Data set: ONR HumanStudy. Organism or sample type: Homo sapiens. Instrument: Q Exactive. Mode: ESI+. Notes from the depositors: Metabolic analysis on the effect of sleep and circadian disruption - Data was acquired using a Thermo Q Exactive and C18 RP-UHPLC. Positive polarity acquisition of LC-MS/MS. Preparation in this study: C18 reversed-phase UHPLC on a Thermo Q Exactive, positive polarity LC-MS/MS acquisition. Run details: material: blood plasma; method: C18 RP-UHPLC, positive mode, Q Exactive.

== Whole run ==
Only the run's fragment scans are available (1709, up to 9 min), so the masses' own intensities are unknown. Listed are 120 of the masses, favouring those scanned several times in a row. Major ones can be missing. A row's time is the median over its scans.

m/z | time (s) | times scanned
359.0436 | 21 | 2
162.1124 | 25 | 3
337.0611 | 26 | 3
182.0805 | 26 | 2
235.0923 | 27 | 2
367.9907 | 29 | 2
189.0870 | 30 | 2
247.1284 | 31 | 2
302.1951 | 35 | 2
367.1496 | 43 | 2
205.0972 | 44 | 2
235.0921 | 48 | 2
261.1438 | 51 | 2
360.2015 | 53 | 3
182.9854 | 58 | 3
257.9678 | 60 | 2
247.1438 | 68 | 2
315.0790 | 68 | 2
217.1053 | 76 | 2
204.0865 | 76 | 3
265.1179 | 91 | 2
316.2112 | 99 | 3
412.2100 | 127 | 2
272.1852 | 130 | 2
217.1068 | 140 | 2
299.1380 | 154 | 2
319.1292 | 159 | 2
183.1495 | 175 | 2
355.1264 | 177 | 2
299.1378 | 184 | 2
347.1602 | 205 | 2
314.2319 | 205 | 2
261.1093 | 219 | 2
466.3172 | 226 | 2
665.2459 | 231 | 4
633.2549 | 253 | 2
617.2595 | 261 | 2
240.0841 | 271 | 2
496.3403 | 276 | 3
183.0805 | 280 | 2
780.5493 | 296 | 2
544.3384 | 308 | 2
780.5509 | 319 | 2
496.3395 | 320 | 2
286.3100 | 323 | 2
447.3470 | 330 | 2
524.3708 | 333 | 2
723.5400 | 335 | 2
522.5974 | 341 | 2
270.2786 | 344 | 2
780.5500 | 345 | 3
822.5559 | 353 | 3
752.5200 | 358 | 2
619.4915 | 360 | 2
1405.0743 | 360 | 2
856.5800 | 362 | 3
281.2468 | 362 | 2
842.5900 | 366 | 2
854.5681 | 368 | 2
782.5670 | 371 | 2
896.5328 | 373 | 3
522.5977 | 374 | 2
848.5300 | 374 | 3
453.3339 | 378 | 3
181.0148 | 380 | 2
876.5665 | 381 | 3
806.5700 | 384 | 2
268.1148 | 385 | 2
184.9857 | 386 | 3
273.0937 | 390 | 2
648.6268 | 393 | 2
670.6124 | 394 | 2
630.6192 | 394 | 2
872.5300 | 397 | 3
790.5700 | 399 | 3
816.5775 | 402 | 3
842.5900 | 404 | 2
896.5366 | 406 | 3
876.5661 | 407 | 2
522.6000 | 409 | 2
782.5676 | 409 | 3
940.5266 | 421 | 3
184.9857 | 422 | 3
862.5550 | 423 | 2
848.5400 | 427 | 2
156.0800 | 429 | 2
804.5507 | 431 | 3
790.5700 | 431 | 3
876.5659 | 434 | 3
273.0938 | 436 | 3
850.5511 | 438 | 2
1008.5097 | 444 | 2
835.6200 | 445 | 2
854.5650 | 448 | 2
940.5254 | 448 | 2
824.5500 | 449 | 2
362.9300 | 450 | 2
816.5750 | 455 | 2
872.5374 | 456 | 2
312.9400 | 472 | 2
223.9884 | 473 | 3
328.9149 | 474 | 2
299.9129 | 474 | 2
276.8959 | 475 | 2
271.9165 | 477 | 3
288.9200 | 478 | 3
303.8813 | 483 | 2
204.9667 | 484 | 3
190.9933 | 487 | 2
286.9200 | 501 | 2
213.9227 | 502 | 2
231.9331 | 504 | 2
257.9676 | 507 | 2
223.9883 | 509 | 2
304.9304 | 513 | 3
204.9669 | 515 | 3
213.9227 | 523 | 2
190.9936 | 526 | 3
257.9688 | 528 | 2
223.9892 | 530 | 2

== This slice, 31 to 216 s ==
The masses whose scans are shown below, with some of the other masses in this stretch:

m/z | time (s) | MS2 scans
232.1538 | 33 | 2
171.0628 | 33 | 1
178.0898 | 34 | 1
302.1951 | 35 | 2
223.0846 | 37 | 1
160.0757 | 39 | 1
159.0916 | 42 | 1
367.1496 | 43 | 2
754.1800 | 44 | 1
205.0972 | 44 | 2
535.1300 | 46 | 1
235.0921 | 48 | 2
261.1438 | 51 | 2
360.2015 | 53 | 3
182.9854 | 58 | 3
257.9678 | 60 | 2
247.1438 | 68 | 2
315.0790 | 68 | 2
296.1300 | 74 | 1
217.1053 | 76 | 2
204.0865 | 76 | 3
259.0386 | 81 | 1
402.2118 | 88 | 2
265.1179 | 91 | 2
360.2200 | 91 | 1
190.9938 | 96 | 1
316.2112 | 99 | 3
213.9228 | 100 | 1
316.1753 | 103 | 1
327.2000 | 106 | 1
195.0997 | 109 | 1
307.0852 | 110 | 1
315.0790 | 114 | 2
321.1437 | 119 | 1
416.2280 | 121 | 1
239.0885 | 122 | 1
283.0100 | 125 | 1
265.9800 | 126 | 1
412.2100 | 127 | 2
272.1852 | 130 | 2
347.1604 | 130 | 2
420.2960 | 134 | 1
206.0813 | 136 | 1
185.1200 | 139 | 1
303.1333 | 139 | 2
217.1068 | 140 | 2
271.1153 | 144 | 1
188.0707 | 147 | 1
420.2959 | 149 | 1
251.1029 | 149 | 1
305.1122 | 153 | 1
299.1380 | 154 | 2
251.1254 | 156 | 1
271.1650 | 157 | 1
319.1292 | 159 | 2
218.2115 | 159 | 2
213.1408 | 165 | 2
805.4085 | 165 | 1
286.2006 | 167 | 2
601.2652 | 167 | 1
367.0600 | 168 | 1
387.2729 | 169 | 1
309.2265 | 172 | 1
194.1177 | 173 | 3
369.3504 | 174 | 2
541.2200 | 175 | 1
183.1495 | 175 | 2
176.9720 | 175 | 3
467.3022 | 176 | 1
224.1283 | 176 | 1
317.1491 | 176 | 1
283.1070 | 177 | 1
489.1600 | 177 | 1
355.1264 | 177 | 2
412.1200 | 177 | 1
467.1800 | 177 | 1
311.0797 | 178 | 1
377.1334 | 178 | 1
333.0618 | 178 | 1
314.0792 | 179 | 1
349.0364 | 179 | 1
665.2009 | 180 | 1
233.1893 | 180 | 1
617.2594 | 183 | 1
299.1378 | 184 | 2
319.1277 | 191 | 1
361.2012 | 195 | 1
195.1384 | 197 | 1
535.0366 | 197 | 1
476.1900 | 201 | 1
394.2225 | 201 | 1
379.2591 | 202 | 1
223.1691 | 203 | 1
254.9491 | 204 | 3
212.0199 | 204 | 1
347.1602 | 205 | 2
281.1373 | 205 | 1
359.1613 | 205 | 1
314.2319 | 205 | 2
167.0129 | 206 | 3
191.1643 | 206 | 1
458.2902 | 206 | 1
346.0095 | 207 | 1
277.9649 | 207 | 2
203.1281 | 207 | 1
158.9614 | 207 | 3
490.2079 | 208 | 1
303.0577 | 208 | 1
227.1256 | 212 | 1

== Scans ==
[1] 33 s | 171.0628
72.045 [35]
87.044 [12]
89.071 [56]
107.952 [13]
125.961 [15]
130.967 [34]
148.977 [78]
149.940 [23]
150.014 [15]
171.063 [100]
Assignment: Tentative composition C6H12NaO4+. This spectrum alone may not be enough to confirm it. Much of the strong signal is not assigned to this ion.

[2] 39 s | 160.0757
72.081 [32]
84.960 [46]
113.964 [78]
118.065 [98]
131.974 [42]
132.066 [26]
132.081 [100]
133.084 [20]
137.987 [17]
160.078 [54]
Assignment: Tentatively Indole-3-acetaldehyde, O=CCc1c[nH]c2ccccc12 (C10H9NO, [M+H]+).

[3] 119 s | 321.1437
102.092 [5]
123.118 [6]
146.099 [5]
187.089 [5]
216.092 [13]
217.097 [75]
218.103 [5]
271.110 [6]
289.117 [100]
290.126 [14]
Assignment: Precursor loses CH4O to 289.117. Low-mass fragments fit 123.118 C9H15+. Tentative formulas, best first: C16H21N2O5+ 0.45.

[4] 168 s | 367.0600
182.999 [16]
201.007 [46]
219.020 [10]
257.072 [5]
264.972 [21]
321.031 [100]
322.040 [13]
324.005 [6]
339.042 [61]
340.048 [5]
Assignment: Tentative formulas, best first: C15H15N2O7S+ 0.24.

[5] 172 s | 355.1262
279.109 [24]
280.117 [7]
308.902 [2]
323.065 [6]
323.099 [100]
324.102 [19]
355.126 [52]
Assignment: Ion C17H20N2NaO5+, likely [M+Na]+ of C17H20N2O5; structure open. Estimated probability 0.73.
Peaks: 355.126: C17H20N2NaO5+ precursor | 323.099: C16H16N2NaO4+ loss of CH4O | 279.109: C15H16N2NaO2+ loss of C2H4O3

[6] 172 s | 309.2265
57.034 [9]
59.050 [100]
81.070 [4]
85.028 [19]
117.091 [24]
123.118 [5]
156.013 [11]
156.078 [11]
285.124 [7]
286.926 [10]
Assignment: Tentatively PPG (5), CC(O)COC(C)COC(C)COC(C)COC(C)CO (C15H32O6, [M+H]+). Estimated probability 0.59. Class: Organooxygen compounds.
Peaks: 123.118: C9H15+ | 117.091: C6H13O2+ | 85.028: C4H5O2+ | 59.050: C3H7O+ | 57.034: C3H5O+
Possible structures for C15H32O6 [M+H]+ (probability): PPG (5), CC(O)COC(C)COC(C)COC(C)COC(C)CO: 0.59 | CC(O)COCC(C)OC(C)COCC(C)OC(C)CO: 0.03 | something else: 0.38

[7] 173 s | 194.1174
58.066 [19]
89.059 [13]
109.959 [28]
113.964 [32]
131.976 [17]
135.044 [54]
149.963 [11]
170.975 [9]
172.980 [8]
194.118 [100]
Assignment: The ion is C11H16NO2+.

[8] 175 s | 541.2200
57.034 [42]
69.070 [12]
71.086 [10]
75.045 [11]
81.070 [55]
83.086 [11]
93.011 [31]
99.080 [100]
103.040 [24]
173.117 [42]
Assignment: Low-mass fragments fit 103.040 C4H7O3+, 83.086 C6H11+, 81.070 C6H9+, 75.045 C3H7O2+, 71.086 C5H11+, 69.070 C5H9+, 57.034 C3H5O+. Tentative formulas, best first: C26H38O10P+ 0.16.

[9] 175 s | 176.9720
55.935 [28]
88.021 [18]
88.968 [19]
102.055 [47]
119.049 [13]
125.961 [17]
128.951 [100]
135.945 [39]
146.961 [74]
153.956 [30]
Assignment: Reads as inorganic or metal-containing ion. Estimated probability 0.80.

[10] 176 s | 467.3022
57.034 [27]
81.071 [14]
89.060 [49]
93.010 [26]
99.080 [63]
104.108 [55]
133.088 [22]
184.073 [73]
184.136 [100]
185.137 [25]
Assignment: Low-mass fragments fit 89.060 C4H9O2+, 81.071 C6H9+, 57.034 C3H5O+.

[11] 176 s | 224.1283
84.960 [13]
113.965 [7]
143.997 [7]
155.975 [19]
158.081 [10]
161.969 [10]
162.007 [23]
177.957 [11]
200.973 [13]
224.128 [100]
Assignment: Unassigned.

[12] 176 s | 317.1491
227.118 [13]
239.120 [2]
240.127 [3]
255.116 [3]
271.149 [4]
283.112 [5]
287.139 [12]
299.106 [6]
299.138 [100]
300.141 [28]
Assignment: Tentative composition C17H21N2O4+. Estimated probability 0.53.
Peaks: 299.138: C17H19N2O3+ loss of H2O | 287.139: C16H19N2O3+ loss of CH2O | 227.118: C14H15N2O+ loss of C3H6O3

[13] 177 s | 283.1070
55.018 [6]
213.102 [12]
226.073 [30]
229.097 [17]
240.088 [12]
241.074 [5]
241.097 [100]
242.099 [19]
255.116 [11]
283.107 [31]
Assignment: Tentative composition C16H15N2O3+. Another ion of the same compound would help confirm this. Estimated probability 0.83.
Peaks: 283.107: C16H15N2O3+ precursor | 241.097: C14H13N2O2+ loss of C2H2O | 240.088: C14H12N2O2+• | 229.097: C13H13N2O2+ loss of C3H2O | 226.073: C13H10N2O2+• | 213.102: C13H13N2O+ loss of C3H2O2 | 55.018: C3H3O+

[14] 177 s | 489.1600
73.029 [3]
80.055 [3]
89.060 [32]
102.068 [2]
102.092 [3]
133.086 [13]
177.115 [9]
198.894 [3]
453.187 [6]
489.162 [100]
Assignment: Low-mass fragments fit 102.092 C5H12NO+, 89.060 C4H9O2+, 73.029 C3H5O2+.

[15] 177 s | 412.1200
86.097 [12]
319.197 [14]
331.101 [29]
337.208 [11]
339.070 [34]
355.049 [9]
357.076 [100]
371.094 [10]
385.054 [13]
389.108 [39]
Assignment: Low-mass fragments fit 86.097 C5H12N+.

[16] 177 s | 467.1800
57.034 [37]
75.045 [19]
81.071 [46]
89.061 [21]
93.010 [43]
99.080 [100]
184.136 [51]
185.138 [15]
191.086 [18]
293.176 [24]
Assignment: Low-mass fragments fit 89.061 C4H9O2+, 81.071 C6H9+, 75.045 C3H7O2+, 57.034 C3H5O+.

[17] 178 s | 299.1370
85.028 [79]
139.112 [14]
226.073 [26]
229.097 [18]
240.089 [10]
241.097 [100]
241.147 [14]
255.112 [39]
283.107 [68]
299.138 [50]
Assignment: Low-mass fragments fit 85.028 C4H5O2+.

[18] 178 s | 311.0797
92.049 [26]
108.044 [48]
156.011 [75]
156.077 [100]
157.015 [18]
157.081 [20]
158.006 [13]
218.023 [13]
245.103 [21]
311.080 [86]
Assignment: The ion is C12H15N4O4S+. Estimated probability 1.00. Class: Benzene and substituted derivatives.
Peaks: 311.080: C12H15N4O4S+ precursor | 245.103: C12H13N4O2+ loss of H2O2S | 218.023: C6H8N3O4S+ loss of C6H7N | 156.077: C6H10N3O2+ | 156.011: C6H6NO2S+ | 108.044: C6H6NO+ | 92.049: C6H6N+

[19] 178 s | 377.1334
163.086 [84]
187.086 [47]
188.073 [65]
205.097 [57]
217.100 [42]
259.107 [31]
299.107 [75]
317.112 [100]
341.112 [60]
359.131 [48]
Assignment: Probably not a sample metabolite as such: calcium adduct ion, CaC18H27NO3S+. Estimated probability 0.67.

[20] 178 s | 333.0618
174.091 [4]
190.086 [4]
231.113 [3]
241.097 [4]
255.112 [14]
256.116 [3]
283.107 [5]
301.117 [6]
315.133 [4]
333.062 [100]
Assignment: The ion is C12H14N4NaO4S+. Another ion of the same compound would help confirm this.

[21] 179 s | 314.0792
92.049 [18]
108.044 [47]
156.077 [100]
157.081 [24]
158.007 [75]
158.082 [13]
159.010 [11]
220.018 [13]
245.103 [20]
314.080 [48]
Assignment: Low-mass fragments fit 158.082 C7H12NO3+, 92.049 C6H6N+.

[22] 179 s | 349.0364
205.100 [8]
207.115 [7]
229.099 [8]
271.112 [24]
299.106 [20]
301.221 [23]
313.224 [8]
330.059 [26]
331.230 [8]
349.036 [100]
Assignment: Tentative composition C12H14KN4O4S+. A better scan would help confirm this.

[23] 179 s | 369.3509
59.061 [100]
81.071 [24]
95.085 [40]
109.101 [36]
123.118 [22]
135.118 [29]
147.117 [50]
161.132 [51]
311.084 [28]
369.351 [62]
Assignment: The ion is C27H45+. A better scan would help confirm this.

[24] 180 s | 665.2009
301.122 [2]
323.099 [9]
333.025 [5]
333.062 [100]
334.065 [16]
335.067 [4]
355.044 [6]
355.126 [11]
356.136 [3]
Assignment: Tentative formulas, best first: C26H37N2O18+ 0.19.

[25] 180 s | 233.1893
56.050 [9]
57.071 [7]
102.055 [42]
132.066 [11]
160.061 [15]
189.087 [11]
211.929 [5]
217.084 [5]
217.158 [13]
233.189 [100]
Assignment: Tentative composition C16H25O+. This spectrum alone may not be enough to confirm it.

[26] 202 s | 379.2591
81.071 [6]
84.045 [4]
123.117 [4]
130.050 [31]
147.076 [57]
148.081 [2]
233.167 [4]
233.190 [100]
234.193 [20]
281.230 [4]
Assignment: Tentative formulas, best first: C21H35N2O4+ 0.78. Top candidate: [M+H]+ of C21H34N2O4. Assuming C21H35N2O4+: fragments: 233.190 C16H25O+, 147.076 C5H11N2O3+, 130.050 C5H8NO3+, 81.071 C6H9+.

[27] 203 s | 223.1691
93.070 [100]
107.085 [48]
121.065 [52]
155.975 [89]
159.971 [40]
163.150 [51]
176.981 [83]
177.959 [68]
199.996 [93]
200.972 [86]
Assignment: The ion is C14H23O2+. Much of the strong signal is not assigned to this ion.

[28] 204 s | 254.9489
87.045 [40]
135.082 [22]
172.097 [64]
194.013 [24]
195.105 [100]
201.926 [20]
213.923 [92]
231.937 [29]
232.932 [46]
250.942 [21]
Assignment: Probably not a sample metabolite as such: iron adduct ion, FeC4H9NO6S+. Estimated probability 0.78.

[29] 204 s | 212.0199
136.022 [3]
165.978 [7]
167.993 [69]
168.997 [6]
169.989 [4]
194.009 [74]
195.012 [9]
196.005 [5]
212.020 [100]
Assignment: [M+H]+ of C9H9NOS2, probably 2-(1,3-benzothiazol-2-ylsulfanyl)ethanol, OCCSc1nc2ccccc2s1. Estimated probability 0.79. Class: Benzothiazoles.
Peaks: 212.020: C9H10NOS2+ precursor | 194.009: C9H8NS2+ loss of H2O | 167.993: C7H6NS2+ loss of C2H4O | 165.978: C7H4NS2+ loss of C2H6O | 136.022: C7H6NS+ loss of C2H4OS
Possible structures for C9H9NOS2 [M+H]+ (probability): 2-(1,3-benzothiazol-2-ylsulfanyl)ethanol, OCCSc1nc2ccccc2s1: 0.79 | something else: 0.21

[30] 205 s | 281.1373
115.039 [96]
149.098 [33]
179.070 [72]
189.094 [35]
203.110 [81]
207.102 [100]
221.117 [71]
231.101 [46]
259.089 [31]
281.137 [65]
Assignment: Tentative composition C15H21O5+. Estimated probability 0.89.
Peaks: 281.137: C15H21O5+ precursor | 231.101: C14H15O3+ | 221.117: C13H17O3+ loss of C2H4O2 | 207.102: C12H15O3+ loss of C3H6O2 | 179.070: C10H11O3+ | 115.039: C5H7O3+

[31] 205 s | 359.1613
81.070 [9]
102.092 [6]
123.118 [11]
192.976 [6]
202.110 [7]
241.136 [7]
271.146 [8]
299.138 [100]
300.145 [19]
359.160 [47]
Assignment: Tentative composition C19H23N2O5+. A better scan would help confirm this. Estimated probability 0.75.
Peaks: 359.160: C19H23N2O5+ precursor | 300.145: C17H20N2O3+• | 299.138: C17H19N2O3+ loss of C2H4O2 | 81.070: C6H9+

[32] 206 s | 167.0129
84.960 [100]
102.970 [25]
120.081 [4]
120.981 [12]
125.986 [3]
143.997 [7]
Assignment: Reads as inorganic or metal-containing ion. Estimated probability 0.80.

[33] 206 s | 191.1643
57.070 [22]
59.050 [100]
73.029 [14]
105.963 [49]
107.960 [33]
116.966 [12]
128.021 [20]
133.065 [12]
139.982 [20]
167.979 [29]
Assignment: Tentative composition C10H23O3+. Much of the strong signal is not assigned to this ion.

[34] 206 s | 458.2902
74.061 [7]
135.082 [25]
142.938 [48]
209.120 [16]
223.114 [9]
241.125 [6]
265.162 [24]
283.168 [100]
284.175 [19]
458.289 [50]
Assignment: Ion C27H40NO5+, likely [M+H]+ of C27H39NO5; structure open. Estimated probability 0.91. Class: Benzene and substituted derivatives. A better scan would help confirm this.
Peaks: 458.289: C27H40NO5+ precursor | 284.175: C19H24O2+• | 283.168: C19H23O2+ | 209.120: C15H15N+• | 74.061: C3H8NO+
Possible structures for C27H39NO5 [M+H]+ (probability): CC(C)(c1ccc(OCC(O)CO)cc1)c1ccc(OCC(O)CNC2CCCCC2)cc1 (in silico): 0.20 | something else: 0.80

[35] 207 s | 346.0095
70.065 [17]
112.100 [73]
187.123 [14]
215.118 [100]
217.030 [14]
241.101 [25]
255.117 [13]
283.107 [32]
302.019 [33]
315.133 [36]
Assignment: Precursor loses CO2 to 302.019. Low-mass fragments fit 70.065 C4H8N+.

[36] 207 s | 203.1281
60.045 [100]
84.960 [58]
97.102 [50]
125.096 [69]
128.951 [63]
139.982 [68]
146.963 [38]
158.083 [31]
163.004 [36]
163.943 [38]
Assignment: Tentative composition C10H19O4+. Much of the strong signal is not assigned to this ion.

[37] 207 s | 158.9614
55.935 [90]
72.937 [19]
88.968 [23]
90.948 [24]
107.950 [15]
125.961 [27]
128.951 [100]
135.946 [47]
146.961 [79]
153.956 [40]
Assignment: Reads as salt cluster ion. Estimated probability 0.80.

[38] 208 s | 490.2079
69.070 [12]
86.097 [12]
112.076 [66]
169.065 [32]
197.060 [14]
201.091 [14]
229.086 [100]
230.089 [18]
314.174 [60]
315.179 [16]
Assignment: Ion C25H32NO9+, likely [M+H]+ of C25H31NO9; structure open. Estimated probability 0.89. Class: Organooxygen compounds.
Peaks: 314.174: C19H24NO3+ | 229.086: C14H13O3+ | 201.091: C13H13O2+ | 197.060: C13H9O2+ | 169.065: C12H9O+ | 112.076: C6H10NO+ | 86.097: C5H12N+ | 69.070: C5H9+
Possible structures for C25H31NO9 [M+H]+ (probability): COc1cc(C=CC=CC=CC(=O)N2CCCCC2)ccc1OC1OC(C(=O)O)C(O)C(O)C1O (in silico): 0.15 | something else: 0.85

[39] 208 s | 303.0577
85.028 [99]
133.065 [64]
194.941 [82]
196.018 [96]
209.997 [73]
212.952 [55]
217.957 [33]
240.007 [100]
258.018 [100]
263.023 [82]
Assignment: Reads as inorganic or metal-containing ion. A better scan would help confirm this. Estimated probability 0.78.

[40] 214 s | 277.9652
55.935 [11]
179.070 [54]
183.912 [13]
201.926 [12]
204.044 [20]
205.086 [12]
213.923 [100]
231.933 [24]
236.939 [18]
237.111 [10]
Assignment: Reads as inorganic or metal-containing ion. Estimated probability 0.80.

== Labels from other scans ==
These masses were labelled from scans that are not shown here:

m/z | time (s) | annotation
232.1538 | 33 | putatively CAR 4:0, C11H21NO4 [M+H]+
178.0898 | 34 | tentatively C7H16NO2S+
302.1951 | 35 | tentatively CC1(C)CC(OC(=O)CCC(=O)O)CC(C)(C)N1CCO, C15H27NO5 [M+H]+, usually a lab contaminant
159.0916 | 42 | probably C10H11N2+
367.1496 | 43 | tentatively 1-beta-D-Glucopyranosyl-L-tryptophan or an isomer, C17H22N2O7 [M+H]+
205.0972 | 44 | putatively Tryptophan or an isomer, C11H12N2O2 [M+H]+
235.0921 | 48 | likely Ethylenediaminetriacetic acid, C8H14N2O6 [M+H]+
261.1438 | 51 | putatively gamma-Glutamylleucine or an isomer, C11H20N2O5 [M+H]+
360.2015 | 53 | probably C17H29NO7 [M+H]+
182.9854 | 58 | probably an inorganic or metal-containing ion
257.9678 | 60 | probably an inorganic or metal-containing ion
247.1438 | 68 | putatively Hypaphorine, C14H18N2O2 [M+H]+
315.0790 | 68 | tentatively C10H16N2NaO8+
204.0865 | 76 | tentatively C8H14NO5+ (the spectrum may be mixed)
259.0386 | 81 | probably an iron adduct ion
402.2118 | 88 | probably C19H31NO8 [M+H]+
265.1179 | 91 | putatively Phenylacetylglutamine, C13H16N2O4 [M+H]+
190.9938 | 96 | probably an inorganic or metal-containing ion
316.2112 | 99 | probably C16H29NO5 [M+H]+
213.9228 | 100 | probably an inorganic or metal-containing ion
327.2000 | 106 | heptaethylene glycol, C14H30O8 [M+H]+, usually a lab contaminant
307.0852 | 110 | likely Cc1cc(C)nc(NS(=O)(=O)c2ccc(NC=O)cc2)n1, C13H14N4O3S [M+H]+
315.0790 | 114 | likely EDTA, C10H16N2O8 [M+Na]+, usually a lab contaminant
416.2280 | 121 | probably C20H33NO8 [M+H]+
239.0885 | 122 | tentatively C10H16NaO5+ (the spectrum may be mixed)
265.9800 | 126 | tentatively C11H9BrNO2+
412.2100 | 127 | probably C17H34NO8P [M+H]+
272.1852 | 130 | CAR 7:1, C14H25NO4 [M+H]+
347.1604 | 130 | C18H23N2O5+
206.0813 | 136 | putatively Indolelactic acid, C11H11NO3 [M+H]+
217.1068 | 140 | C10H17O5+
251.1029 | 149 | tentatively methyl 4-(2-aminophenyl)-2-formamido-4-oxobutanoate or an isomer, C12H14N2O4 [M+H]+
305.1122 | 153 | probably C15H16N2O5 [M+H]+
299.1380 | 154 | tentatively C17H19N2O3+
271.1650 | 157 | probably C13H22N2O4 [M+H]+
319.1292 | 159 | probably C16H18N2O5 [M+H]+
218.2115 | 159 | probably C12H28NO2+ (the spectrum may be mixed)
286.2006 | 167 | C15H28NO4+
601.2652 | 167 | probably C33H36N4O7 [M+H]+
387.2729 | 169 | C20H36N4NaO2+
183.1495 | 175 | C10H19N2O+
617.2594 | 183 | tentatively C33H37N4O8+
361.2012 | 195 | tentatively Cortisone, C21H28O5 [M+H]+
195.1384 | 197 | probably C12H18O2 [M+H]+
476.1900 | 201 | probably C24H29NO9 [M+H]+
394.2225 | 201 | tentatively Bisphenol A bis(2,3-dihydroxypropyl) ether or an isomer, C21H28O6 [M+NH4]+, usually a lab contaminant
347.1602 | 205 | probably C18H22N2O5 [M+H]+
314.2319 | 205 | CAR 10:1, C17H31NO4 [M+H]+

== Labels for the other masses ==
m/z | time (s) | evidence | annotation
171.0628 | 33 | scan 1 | tentatively C6H12NaO4+ (the spectrum may be mixed)
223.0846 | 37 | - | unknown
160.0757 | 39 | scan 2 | tentatively Indole-3-acetaldehyde, C10H9NO [M+H]+
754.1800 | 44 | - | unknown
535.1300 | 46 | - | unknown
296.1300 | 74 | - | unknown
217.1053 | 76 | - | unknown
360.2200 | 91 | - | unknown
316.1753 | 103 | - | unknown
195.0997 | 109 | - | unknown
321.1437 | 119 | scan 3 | unknown
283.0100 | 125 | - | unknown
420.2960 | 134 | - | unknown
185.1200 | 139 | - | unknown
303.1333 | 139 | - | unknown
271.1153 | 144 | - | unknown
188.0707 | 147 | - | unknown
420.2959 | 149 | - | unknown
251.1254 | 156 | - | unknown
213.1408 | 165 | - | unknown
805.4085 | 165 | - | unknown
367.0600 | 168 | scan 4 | unknown
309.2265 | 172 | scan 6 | tentatively PPG (5), C15H32O6 [M+H]+, usually a lab contaminant
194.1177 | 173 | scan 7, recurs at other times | probably C11H16NO2+ (perhaps background, or a peak's tail)
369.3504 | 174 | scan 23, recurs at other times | probably C27H45+ (perhaps background, or a peak's tail)
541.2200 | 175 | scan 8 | unknown
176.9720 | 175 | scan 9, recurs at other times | probably an inorganic or metal-containing ion (perhaps background, or a peak's tail)
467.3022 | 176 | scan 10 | unknown
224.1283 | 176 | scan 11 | unknown
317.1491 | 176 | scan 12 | tentatively C17H21N2O4+
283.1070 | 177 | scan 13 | tentatively C16H15N2O3+
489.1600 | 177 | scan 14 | unknown
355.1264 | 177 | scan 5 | probably C17H20N2O5 [M+Na]+
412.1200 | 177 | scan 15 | unknown
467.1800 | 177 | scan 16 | unknown
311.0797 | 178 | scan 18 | C12H15N4O4S+
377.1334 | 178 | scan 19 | probably a calcium adduct ion
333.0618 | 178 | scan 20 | probably C12H14N4NaO4S+
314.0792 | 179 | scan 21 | unknown
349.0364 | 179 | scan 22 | tentatively C12H14KN4O4S+
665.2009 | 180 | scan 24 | unknown
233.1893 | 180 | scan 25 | tentatively C16H25O+
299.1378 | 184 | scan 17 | unknown
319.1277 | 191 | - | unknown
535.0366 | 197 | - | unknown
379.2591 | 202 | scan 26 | unknown
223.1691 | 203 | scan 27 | probably C14H23O2+ (the spectrum may be mixed)
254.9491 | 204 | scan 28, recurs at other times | probably an iron adduct ion (perhaps background, or a peak's tail)
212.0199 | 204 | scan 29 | likely 2-(1,3-benzothiazol-2-ylsulfanyl)ethanol, C9H9NOS2 [M+H]+, usually a lab contaminant
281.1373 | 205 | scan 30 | tentatively C15H21O5+
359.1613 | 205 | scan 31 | tentatively C19H23N2O5+
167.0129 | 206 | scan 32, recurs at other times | probably an inorganic or metal-containing ion (perhaps background, or a peak's tail)
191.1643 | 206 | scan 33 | tentatively C10H23O3+ (the spectrum may be mixed)
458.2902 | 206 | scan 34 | probably C27H39NO5 [M+H]+
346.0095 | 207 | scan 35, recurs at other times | unknown (perhaps background, or a peak's tail)
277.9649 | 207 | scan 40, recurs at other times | probably an inorganic or metal-containing ion (perhaps background, or a peak's tail)
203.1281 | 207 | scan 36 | tentatively C10H19O4+ (the spectrum may be mixed)
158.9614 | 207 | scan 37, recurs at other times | probably a salt cluster ion (perhaps background, or a peak's tail)
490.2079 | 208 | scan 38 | probably C25H31NO9 [M+H]+
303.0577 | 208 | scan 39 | probably an inorganic or metal-containing ion
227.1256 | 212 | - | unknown